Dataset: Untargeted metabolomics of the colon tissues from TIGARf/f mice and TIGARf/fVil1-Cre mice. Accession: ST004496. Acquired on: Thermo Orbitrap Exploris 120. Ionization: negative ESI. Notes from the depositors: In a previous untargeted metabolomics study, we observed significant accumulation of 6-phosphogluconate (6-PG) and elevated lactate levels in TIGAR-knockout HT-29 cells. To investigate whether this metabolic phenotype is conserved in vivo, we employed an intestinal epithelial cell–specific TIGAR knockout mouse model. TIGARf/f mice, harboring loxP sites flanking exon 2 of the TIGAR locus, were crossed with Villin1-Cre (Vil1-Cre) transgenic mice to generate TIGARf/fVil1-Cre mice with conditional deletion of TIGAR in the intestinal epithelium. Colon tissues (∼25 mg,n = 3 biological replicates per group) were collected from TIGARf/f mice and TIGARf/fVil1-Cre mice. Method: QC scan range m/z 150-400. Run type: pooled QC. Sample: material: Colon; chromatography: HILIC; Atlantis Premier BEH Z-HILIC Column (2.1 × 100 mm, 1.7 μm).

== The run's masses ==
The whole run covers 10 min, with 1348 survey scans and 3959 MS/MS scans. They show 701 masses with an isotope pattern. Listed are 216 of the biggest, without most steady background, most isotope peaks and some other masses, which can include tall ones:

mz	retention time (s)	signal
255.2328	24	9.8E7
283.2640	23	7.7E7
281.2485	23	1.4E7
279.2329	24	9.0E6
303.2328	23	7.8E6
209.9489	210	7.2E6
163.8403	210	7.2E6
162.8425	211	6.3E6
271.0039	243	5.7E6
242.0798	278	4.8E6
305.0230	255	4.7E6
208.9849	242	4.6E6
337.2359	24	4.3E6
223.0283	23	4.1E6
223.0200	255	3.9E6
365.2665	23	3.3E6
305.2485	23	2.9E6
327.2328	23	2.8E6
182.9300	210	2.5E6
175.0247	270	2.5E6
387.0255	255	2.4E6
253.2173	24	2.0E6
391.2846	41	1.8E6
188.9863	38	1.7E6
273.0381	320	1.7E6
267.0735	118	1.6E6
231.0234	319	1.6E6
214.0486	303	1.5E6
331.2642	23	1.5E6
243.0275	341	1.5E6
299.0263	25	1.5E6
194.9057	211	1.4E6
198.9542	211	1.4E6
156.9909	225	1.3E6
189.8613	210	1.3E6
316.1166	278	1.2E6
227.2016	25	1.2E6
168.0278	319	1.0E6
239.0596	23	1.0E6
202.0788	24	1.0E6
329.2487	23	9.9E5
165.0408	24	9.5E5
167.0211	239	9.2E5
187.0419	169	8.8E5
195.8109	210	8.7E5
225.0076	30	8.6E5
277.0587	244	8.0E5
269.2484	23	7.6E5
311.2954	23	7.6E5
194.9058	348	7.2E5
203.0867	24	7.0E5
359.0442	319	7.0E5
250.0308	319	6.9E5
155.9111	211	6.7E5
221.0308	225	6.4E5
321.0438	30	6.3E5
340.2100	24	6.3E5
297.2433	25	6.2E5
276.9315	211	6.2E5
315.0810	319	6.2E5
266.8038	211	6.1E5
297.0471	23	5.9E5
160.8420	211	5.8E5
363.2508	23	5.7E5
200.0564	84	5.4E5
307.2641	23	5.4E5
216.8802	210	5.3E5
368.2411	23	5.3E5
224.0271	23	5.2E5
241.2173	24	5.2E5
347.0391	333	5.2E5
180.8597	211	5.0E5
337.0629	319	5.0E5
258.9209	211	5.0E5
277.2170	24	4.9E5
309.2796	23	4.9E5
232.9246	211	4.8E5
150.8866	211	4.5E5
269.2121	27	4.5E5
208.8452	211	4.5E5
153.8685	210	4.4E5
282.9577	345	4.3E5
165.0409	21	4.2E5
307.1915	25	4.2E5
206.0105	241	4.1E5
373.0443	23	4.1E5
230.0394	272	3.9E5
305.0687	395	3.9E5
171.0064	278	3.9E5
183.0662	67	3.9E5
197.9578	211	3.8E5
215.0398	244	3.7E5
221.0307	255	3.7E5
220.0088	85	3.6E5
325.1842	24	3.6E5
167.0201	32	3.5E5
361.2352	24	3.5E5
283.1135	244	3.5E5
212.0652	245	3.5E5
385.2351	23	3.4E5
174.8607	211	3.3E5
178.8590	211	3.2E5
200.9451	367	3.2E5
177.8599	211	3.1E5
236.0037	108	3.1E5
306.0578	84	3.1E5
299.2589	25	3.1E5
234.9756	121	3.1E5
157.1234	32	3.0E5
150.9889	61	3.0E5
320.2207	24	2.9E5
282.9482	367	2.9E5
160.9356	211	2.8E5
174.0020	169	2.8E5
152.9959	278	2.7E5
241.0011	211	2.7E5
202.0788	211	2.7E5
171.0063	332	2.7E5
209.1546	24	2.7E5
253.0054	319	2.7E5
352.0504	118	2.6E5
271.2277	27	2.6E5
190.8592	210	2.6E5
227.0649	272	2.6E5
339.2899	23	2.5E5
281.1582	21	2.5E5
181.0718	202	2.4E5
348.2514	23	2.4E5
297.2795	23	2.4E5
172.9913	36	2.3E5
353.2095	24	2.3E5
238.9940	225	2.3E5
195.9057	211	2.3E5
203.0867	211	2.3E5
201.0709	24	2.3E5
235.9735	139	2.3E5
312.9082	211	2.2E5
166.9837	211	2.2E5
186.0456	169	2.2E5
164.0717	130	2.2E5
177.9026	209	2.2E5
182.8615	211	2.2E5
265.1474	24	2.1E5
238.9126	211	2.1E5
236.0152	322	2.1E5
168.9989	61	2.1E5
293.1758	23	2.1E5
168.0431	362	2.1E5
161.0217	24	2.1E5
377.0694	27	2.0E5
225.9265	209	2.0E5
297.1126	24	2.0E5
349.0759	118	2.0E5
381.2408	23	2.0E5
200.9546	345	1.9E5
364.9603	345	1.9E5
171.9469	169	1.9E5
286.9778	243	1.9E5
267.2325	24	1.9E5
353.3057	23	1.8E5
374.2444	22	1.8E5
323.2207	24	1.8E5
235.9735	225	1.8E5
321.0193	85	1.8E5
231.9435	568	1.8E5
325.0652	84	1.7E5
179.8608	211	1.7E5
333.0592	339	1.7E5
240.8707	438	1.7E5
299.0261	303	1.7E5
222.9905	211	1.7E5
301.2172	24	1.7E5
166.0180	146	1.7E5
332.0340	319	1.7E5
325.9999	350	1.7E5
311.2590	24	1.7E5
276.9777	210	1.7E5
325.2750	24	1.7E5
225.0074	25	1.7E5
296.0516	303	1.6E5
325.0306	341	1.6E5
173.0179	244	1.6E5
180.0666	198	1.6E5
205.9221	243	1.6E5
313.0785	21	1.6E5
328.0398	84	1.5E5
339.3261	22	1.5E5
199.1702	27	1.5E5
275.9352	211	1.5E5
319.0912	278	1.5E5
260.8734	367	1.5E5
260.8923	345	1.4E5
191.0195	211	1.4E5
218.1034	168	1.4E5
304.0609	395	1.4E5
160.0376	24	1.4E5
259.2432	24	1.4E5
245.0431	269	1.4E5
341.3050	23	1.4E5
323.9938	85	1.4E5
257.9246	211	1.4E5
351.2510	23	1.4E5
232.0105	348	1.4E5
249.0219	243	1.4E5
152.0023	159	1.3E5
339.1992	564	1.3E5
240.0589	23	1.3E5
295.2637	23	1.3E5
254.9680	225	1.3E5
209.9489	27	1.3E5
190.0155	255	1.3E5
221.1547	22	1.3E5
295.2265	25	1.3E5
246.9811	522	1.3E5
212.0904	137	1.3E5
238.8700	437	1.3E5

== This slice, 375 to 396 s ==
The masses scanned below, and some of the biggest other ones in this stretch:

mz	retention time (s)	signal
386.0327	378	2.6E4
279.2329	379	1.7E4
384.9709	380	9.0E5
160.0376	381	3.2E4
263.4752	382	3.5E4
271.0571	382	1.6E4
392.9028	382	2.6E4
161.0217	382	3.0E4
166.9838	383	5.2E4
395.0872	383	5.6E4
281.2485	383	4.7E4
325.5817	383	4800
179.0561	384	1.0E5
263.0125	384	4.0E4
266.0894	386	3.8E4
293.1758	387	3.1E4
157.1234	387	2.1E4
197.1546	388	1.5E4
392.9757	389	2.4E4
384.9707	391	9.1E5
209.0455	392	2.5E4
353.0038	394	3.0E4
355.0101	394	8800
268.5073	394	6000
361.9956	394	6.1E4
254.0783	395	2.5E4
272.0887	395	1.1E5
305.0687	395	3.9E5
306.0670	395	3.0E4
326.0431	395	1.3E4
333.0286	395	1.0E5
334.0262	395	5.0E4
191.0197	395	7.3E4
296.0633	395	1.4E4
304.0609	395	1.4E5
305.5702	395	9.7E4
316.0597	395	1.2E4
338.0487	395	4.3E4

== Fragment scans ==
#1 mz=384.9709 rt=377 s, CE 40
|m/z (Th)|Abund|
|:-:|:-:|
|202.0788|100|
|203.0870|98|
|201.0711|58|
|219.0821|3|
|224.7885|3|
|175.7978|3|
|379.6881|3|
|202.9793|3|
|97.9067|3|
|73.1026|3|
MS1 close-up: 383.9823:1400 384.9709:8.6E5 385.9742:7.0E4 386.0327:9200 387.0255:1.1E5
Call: Formula candidates: C16H11Cl2O5S-, score 0.24.

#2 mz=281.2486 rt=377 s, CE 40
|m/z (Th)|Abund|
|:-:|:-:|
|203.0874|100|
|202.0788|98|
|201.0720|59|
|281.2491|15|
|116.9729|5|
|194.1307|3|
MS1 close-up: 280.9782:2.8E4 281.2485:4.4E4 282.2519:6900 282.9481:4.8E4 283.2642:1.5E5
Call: The ion is C18H33O2-. Much of the strong signal is not assigned to this ion.

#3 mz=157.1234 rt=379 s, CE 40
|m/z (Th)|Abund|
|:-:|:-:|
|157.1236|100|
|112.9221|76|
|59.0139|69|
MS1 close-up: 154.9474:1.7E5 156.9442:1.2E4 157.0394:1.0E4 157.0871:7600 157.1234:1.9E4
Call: Ion C9H17O2-, likely [M-H]- of C9H18O2; structure open. The spectrum may be mixed.

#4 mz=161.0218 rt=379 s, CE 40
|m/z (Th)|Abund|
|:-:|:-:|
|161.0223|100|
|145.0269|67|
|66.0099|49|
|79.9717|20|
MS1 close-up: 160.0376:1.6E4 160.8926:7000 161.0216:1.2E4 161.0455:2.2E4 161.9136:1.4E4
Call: Best ion formula, uncertain: C5HN6O-. The spectrum may be mixed.

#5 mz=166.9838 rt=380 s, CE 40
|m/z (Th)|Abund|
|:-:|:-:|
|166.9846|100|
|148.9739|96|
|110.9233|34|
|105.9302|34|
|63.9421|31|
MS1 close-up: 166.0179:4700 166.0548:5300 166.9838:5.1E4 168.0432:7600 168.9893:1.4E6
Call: Likely inorganic or metal-containing ion.

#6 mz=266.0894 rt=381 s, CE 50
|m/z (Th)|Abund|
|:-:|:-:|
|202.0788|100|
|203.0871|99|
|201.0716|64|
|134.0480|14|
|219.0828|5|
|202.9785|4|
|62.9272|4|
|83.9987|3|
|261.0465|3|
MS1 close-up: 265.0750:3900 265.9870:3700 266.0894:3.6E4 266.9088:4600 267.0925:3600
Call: Best ion formula, uncertain: C10H12N5O4-. Much of the strong signal is not assigned to this ion.

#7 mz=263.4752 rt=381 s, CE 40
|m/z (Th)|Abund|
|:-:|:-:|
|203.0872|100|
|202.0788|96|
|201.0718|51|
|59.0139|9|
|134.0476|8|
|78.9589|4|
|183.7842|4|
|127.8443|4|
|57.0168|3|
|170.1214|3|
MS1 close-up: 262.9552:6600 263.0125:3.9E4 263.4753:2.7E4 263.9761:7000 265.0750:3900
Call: Likely multiply charged ion. This ion alone may not settle the call. The spectrum may be mixed.

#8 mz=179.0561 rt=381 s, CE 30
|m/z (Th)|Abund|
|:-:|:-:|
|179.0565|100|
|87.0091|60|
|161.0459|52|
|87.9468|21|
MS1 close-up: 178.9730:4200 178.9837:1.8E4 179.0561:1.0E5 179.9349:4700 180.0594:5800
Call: Ion C6H11O6-, likely [M-H]- of C6H12O6; structure open.
Annotated peaks: m/z 87.0091 C3H3O3- loss of C3H8O3; m/z 161.0459 C6H9O5- loss of H2O; m/z 179.0565 C6H11O6- precursor
Possible structures for C6H12O6 [M-H]- (probability): myo-Inositol, OC1C(O)C(O)C(O)C(O)C1O, p=0.34; 3-deoxy-arabino-hexonic acid, O=C(O)C(O)CC(O)C(O)CO, p=0.03; none of these, p=0.63

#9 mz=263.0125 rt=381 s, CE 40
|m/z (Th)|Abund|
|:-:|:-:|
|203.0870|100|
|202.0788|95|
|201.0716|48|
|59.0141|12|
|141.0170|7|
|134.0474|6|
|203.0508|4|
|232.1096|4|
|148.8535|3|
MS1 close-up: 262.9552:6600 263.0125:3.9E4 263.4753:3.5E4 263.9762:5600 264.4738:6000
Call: Not annotated. The spectrum may be mixed.

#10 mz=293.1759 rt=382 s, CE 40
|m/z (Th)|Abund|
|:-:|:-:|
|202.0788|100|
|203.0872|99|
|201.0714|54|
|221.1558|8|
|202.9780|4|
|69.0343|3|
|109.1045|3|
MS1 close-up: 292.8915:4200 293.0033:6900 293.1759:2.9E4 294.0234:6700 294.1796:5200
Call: Best ion formula, uncertain: C17H25O4-. Much of the strong signal is not assigned to this ion.

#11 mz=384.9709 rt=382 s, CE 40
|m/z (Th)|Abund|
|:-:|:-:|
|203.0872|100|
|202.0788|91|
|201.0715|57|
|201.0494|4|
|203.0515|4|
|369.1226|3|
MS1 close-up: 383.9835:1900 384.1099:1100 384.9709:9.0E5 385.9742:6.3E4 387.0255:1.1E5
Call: Formula candidates: C16H11Cl2O5S-, score 0.17.

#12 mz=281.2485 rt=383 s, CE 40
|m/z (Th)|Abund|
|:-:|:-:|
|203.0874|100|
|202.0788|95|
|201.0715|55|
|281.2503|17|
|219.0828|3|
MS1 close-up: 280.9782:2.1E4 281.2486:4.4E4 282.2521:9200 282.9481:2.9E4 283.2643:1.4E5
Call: The ion is C18H33O2-. Much of the strong signal is not assigned to this ion.

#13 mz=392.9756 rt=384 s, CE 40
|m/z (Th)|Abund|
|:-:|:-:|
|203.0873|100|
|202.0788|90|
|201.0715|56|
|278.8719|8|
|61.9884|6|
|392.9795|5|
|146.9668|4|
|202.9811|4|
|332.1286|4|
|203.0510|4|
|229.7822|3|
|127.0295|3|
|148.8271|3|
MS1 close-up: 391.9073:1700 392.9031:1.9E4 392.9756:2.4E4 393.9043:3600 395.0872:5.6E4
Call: Formula candidates: C18H11Cl2O4S-, score 0.16.

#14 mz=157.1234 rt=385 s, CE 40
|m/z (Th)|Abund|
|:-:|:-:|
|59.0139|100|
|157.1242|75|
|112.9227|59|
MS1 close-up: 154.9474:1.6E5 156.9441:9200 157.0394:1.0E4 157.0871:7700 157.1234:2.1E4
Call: Ion C9H17O2-, likely [M-H]- of C9H18O2; structure open.
Annotated peaks: m/z 59.0139 C2H3O2- loss of C7H14; m/z 157.1242 C9H17O2- precursor
Possible structures for C9H18O2 [M-H]- (probability): 3-ethyl-3,4-dimethylpentanoic acid, CCC(C)(CC(=O)O)C(C)C, p=0.04; 3,5,5-trimethyl-hexanoic acid, CC(CC(=O)O)CC(C)(C)C, p=0.04; Heptyl acetate, CCCCCCCOC(C)=O, p=0.04; none of these, p=0.88

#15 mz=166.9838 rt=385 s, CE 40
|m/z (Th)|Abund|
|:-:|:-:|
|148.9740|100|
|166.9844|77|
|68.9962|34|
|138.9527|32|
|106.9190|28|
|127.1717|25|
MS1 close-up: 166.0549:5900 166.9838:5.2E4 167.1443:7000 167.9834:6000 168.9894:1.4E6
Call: Likely inorganic or metal-containing ion.

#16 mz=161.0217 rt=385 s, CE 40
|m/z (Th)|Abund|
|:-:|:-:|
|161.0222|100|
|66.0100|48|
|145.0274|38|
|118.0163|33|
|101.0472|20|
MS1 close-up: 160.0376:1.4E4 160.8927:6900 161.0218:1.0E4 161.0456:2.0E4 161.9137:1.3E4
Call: Ion C5HN6O-, likely [M-H]- of C5H2N6O; structure open. The spectrum may be mixed.

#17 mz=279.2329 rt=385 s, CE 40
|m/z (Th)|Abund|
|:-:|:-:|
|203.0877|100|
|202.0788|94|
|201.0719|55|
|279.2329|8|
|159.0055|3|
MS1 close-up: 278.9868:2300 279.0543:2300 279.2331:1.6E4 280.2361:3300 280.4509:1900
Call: Best ion formula, uncertain: C18H31O2-. Much of the strong signal is not assigned to this ion.

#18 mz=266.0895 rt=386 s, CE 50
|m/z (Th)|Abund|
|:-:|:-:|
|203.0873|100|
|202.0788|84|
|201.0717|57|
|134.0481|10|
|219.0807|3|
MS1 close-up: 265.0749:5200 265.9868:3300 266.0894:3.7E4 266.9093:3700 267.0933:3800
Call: Best ion formula, uncertain: C10H12N5O4-. Much of the strong signal is not assigned to this ion.

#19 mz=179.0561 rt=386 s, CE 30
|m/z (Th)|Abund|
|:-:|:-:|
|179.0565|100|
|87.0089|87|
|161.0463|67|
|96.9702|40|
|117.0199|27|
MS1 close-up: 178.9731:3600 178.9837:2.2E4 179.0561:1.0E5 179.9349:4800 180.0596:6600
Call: Ion C6H11O6-, likely [M-H]- of C6H12O6; structure open.
Annotated peaks: m/z 87.0089 C3H3O3- loss of C3H8O3; m/z 117.0199 C4H5O4- loss of C2H6O2; m/z 161.0463 C6H9O5- loss of H2O; m/z 179.0565 C6H11O6- precursor
Possible structures for C6H12O6 [M-H]- (probability): myo-Inositol, OC1C(O)C(O)C(O)C(O)C1O, p=0.37; none of these, p=0.63

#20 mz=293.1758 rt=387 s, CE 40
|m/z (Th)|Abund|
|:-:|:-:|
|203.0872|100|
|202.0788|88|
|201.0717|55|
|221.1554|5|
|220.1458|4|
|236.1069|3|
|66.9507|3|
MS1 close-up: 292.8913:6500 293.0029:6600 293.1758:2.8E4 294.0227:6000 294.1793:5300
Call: Best ion formula, uncertain: C17H25O4-. Much of the strong signal is not assigned to this ion.

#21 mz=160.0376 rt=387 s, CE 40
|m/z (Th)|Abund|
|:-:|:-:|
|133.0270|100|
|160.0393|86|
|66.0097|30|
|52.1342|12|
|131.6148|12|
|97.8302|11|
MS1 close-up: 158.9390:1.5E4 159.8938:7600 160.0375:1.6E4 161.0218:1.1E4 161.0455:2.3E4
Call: Ion C5H2N7-, likely [M-H]- of C5H3N7; structure open. The spectrum may be mixed.
Possible structures for C5H3N7 [M-H]- (probability): N#CNc1nc(N)nc(C#N)n1 (in silico), p=0.13; [4-(cyanoamino)-1,3,5-triazin-2-yl]cyanamide, N#CNc1ncnc(NC#N)n1, p=0.06; N#Cc1nnc2ncnn2c1N, p=0.04; N#Cc1nc(-n2cnnc2)n[nH]1 (in silico), p=0.03; none of these, p=0.74

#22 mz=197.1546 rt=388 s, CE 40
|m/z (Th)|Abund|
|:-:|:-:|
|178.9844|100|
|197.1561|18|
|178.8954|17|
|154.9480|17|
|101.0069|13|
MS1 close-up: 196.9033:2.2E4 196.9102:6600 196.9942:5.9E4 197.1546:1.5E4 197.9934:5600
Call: Best ion formula, uncertain: C12H21O2-. Much of the strong signal is not assigned to this ion. The spectrum may be mixed.

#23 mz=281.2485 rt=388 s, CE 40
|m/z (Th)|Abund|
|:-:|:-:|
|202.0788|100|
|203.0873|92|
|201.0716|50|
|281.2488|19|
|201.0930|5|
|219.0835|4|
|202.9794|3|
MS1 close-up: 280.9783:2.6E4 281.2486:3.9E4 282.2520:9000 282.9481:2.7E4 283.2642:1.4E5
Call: The ion is C18H33O2-. Much of the strong signal is not assigned to this ion.

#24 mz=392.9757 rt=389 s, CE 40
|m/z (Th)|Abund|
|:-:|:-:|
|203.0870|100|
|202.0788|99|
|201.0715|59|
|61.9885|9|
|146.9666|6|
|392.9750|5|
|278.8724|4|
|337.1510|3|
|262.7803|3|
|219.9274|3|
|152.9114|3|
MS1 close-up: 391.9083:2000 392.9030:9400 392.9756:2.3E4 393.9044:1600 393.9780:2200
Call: Formula candidates: C18H11Cl2O4S-, score 0.21.

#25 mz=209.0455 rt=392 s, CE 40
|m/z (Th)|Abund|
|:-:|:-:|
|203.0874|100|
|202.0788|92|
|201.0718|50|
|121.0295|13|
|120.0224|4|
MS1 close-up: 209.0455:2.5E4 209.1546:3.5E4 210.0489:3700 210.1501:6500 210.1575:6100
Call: Ion C10H9O5-, likely [M-H]- of C10H10O5; structure open. Much of the strong signal is not assigned to this ion. The spectrum may be mixed.

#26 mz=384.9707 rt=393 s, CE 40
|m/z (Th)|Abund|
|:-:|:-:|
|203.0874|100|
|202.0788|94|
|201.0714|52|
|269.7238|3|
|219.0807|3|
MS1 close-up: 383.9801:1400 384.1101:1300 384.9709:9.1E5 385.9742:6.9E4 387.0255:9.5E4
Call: Formula candidates: C16H11Cl2O5S-, score 0.17.

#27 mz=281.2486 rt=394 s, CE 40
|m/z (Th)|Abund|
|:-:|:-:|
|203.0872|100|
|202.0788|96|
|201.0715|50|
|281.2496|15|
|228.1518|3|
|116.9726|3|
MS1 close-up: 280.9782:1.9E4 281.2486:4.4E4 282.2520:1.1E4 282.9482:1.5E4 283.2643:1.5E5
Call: The ion is C18H33O2-. Much of the strong signal is not assigned to this ion.

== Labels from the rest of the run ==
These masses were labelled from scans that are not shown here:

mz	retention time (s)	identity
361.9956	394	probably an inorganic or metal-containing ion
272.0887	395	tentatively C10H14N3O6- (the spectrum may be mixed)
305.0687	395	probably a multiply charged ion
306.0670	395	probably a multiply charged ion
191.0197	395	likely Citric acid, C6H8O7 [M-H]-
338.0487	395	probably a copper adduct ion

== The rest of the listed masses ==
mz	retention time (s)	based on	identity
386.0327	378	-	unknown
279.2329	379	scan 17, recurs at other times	tentatively C18H31O2- (the spectrum may be mixed) (perhaps background, or a peak's tail)
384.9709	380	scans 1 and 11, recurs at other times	unknown (perhaps background, or a peak's tail)
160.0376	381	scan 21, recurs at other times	probably C5H3N7 [M-H]- (the spectrum may be mixed) (perhaps background, or a peak's tail)
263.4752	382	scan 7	probably a multiply charged ion
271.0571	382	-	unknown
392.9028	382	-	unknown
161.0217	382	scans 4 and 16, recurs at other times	probably C5H2N6O [M-H]- (the spectrum may be mixed) (perhaps background, or a peak's tail)
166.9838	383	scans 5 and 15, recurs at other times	probably an inorganic or metal-containing ion (perhaps background, or a peak's tail)
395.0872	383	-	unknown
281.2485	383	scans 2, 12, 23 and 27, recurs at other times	probably C18H33O2- (the spectrum may be mixed) (perhaps background, or a peak's tail)
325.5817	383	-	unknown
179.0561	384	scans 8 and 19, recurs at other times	probably C6H12O6 [M-H]- (perhaps background, or a peak's tail)
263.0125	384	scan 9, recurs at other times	unknown (perhaps background, or a peak's tail)
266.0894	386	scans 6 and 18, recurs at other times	tentatively C10H12N5O4- (the spectrum may be mixed) (perhaps background, or a peak's tail)
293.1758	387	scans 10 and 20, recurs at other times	tentatively C17H25O4- (the spectrum may be mixed) (perhaps background, or a peak's tail)
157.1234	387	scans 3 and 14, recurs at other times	probably C9H18O2 [M-H]- (the spectrum may be mixed) (perhaps background, or a peak's tail)
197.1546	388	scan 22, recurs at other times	tentatively C12H21O2- (the spectrum may be mixed) (perhaps background, or a peak's tail)
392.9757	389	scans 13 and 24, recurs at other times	unknown (perhaps background, or a peak's tail)
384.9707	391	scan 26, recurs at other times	unknown (perhaps background, or a peak's tail)
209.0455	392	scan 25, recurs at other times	probably C10H10O5 [M-H]- (the spectrum may be mixed) (perhaps background, or a peak's tail)
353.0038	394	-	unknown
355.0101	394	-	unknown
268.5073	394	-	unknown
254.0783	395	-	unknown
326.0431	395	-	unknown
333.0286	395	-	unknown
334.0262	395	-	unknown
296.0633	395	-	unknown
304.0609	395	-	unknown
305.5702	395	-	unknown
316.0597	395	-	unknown